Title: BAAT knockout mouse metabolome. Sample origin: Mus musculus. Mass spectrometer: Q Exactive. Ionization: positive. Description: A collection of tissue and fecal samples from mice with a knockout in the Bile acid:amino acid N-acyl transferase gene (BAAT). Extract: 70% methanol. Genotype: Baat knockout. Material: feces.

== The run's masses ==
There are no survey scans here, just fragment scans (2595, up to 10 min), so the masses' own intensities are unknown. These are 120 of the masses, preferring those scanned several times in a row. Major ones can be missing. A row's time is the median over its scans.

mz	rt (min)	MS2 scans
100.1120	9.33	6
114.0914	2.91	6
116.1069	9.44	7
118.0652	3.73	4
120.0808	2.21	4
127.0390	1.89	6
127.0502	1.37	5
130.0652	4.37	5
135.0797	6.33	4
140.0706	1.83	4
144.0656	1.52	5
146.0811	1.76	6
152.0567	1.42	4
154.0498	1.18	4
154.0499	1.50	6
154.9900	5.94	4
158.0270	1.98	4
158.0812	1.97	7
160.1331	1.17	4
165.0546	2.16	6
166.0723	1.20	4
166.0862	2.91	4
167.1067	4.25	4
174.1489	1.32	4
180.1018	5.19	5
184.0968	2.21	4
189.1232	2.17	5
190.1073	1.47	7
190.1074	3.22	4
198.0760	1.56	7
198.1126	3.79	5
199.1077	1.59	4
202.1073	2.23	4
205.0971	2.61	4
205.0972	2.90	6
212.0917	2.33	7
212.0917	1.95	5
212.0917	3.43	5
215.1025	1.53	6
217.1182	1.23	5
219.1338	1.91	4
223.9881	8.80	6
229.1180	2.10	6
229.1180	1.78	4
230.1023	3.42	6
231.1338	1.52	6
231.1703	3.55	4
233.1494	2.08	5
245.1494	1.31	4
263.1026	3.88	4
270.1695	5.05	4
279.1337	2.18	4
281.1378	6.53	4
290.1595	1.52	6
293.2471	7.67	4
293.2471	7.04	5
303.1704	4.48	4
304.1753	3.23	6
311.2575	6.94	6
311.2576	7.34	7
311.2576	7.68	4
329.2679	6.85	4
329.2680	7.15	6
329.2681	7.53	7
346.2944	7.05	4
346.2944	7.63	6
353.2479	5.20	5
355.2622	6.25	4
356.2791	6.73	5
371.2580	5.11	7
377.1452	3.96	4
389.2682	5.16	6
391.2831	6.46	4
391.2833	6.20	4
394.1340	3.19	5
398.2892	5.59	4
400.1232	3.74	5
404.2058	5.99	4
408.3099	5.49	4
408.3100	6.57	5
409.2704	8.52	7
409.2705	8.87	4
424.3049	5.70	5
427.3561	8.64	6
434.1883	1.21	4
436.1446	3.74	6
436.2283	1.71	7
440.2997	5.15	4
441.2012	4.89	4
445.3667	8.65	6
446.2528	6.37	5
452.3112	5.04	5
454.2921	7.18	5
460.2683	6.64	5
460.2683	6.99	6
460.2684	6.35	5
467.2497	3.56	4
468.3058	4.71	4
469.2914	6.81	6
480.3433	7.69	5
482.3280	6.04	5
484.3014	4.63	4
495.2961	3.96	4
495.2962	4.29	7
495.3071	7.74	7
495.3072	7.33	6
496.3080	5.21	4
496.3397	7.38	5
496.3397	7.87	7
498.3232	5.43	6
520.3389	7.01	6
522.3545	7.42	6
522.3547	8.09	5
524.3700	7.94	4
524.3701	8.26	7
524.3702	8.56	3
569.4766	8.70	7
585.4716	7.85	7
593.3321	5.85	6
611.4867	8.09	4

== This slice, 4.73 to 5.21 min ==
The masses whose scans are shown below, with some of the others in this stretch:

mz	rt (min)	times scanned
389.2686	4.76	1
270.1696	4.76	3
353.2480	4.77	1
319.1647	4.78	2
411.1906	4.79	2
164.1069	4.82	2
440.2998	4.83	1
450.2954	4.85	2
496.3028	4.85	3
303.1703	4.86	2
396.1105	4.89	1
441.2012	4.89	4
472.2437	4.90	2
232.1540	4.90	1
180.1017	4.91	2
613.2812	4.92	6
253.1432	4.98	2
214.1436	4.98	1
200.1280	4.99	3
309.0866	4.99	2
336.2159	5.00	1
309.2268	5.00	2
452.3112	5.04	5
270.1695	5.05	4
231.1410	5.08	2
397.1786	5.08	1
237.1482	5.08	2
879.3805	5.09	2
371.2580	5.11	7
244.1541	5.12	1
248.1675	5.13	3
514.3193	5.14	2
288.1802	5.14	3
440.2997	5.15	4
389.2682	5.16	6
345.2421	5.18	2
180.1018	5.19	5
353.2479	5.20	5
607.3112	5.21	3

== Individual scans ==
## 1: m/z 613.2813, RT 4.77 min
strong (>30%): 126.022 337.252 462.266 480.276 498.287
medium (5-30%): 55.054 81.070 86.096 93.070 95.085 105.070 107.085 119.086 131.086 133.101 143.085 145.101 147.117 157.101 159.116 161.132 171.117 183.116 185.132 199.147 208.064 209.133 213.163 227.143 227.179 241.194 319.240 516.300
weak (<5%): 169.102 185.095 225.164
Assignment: [M+NH4]+ of C26H45NO10S2; a weak lead is 3-Sulfocholyltaurine, CC(CCC(=O)NCCS(=O)(=O)O)C1CCC2C3C(O)CC4CC(OS(=O)(=O)O)CCC4(C)C3CC(O)C12C or something close to it. Likely class: Steroids and steroid derivatives.
Ranked candidates for C26H45NO10S2 [M+NH4]+: 3-Sulfocholyltaurine, CC(CCC(=O)NCCS(=O)(=O)O)C1CCC2C3C(O)CC4CC(OS(=O)(=O)O)CCC4(C)C3CC(O)C12C: 26%; CC(CCC(=O)NCCS(=O)(=O)O)C1CCC2C3C(OS(=O)(=O)O)CC4CC(O)CCC4(C)C3CC(O)C12C: 16%; other: 58%

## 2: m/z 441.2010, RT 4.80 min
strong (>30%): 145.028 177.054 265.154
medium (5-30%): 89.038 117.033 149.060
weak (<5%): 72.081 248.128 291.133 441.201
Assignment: C24H28N2O6, [M+H]+: Diferuloyl putrescine or an isomer (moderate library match). COc1cc(C=CC(=O)NCCCCNC(=O)C=Cc2ccc(O)c(OC)c2)ccc1O. (Benzenoids > Phenols)

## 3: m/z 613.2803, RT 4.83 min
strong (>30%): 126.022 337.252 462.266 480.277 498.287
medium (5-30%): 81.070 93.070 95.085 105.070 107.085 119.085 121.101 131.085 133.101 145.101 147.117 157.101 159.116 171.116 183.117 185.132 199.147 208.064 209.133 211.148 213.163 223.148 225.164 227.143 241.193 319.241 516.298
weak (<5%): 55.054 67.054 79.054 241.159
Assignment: [M+NH4]+ of C26H45NO10S2; a weak lead is 3-Sulfocholyltaurine, CC(CCC(=O)NCCS(=O)(=O)O)C1CCC2C3C(O)CC4CC(OS(=O)(=O)O)CCC4(C)C3CC(O)C12C or something close to it. Likely class: Steroids and steroid derivatives.
Ranked candidates for C26H45NO10S2 [M+NH4]+: 3-Sulfocholyltaurine, CC(CCC(=O)NCCS(=O)(=O)O)C1CCC2C3C(O)CC4CC(OS(=O)(=O)O)CCC4(C)C3CC(O)C12C: 26%; CC(CCC(=O)NCCS(=O)(=O)O)C1CCC2C3C(OS(=O)(=O)O)CC4CC(O)CCC4(C)C3CC(O)C12C: 16%; other: 58%

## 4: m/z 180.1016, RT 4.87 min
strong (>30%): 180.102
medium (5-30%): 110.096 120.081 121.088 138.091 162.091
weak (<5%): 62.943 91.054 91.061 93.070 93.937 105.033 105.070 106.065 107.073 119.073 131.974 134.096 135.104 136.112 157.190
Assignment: The ion is C10H14NO2+. Likely class: Pyridines and derivatives.

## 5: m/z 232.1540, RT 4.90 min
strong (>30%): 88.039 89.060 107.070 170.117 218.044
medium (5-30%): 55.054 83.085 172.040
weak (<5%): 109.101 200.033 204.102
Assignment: The ion is C11H22NO4+.

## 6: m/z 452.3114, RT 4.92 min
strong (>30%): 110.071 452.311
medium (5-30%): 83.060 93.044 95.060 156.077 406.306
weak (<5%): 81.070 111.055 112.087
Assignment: Ion C24H42N3O5+, likely [M+H]+ of C24H41N3O5; structure open. Likely class: Carboxylic acids and derivatives.
Ranked candidates for C24H41N3O5 [M+H]+: O=C(O)CCCCCCCCCCCCCCCCC(=O)NC(Cc1cnc[nH]1)C(=O)O (in silico): 9%; O=C(CCCCCCCC1OC1CCCCCCCCO)NC(Cc1cnc[nH]1)C(=O)O (in silico): 5%; other: 86%

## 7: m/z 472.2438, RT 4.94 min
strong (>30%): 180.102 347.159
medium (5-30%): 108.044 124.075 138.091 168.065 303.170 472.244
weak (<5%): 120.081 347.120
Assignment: Tentative composition C25H34N3O6+. This ion alone may not settle the call.

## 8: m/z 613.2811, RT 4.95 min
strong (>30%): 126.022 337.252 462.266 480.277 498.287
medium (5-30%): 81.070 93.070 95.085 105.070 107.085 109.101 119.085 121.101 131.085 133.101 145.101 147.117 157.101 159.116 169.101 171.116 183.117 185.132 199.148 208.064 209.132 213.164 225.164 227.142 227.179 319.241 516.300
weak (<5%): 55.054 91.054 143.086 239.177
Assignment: The ion is C26H49N2O10S2+. Likely class: Steroids and steroid derivatives.

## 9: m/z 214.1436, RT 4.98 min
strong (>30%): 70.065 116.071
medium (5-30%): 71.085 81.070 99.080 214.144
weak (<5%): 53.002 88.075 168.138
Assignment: The ion is C11H20NO3+. Likely class: Carboxylic acids and derivatives.

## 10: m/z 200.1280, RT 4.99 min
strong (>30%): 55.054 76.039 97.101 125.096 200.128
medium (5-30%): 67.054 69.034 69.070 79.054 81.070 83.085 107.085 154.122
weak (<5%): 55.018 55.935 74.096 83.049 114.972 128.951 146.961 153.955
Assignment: Level 3: related to the [M+H-H2O]+ ion of 3-hydroxynonanoyl glycine, CCCCCCC(O)CC(=O)NCC(=O)O, with -CH2 (-14.0157 Da). (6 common, 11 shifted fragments) That gives C10H18NO3+. Treat the relationship as a lead only.

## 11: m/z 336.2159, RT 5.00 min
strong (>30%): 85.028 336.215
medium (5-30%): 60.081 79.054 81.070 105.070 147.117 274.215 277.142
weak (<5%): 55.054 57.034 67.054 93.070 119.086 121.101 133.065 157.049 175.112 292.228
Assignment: The ion is C19H30NO4+. Likely class: Fatty Acyls.

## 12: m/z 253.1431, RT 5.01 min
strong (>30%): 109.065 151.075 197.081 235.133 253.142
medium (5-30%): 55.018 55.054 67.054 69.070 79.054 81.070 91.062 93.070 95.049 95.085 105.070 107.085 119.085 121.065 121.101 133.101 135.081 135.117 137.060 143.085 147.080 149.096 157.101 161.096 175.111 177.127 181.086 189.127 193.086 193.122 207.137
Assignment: The ion is C14H21O4+.

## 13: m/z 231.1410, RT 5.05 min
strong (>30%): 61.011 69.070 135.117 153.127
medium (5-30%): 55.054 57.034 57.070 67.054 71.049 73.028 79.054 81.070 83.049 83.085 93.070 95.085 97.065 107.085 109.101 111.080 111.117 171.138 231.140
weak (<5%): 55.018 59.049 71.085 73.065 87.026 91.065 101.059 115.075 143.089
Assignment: The ion is C12H23O2S+.

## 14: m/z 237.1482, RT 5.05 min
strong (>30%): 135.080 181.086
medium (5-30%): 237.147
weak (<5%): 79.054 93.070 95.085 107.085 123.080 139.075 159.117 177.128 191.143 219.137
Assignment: The ion is C14H21O3+.

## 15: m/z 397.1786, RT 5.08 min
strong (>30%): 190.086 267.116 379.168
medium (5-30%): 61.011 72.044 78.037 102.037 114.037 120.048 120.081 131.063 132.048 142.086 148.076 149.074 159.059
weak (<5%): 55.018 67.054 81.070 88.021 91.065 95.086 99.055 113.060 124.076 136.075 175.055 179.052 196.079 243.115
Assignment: Ion C19H29N2O5S+, likely [M+H]+ of C19H28N2O5S; structure open.
Ranked candidates for C19H28N2O5S [M+H]+: CC(C)(CO)C(O)C(=O)NCCC(=O)NCCSC(=O)Cc1ccccc1 (in silico): 24%; other: 76%

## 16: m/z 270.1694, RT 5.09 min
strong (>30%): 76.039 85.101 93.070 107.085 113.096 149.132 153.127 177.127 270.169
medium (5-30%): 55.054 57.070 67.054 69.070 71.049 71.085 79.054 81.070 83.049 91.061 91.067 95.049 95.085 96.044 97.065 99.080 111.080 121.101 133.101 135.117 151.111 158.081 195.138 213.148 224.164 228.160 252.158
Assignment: The ion is C14H24NO4+. Likely class: Carboxylic acids and derivatives.

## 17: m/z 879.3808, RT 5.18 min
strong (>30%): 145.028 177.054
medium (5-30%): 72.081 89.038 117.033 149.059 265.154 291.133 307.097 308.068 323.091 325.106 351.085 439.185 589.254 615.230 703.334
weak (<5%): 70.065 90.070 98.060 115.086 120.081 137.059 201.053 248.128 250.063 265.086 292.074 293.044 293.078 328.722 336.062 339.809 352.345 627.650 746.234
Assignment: Ion C48H55N4O12+, likely [M+H]+ of C48H54N4O12; structure open.
Ranked candidates for C48H54N4O12 [M+H]+: COc1cc(C=CC(=O)NCCCCNC(=O)C=Cc2cc(OC)c3c(c2)C(C(=O)NCCCCNC(=O)C=Cc2ccc(O)c(OC)c2)C(c2ccc(O)c(OC)c2)O3)ccc1O (in silico): 14%; other: 86%

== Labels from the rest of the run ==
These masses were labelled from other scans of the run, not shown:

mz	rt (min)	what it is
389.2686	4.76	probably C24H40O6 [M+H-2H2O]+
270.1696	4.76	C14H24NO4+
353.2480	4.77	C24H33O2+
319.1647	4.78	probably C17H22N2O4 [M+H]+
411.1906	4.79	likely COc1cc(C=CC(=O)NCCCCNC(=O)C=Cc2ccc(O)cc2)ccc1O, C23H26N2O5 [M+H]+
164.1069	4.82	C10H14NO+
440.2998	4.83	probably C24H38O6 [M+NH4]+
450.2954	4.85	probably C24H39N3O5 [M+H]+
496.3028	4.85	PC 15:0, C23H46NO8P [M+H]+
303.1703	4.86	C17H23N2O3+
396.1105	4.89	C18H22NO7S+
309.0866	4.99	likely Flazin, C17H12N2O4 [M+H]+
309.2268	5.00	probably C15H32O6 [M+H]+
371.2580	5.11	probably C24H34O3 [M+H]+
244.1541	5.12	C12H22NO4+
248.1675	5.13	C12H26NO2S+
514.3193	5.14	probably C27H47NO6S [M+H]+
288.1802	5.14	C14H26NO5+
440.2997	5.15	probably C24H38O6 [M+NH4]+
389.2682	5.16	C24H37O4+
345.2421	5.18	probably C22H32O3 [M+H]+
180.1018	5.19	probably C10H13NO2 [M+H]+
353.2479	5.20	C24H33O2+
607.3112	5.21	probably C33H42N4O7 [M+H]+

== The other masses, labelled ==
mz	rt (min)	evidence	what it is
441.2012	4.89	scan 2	tentatively Diferuloyl putrescine or an isomer, C24H28N2O6 [M+H]+
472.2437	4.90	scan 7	tentatively C25H34N3O6+
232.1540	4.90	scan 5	C11H22NO4+
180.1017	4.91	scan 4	C10H14NO2+
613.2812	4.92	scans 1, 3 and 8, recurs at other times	tentatively 3-Sulfocholyltaurine or an isomer, C26H45NO10S2 [M+NH4]+ (perhaps background, or a peak's tail)
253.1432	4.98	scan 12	C14H21O4+
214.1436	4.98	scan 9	C11H20NO3+
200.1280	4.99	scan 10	C10H18NO3+
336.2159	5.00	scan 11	C19H30NO4+
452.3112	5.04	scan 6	probably C24H41N3O5 [M+H]+
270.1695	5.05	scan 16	C14H24NO4+
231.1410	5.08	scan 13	C12H23O2S+
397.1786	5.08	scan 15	probably C19H28N2O5S [M+H]+
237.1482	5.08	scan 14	C14H21O3+
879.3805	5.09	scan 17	probably C48H54N4O12 [M+H]+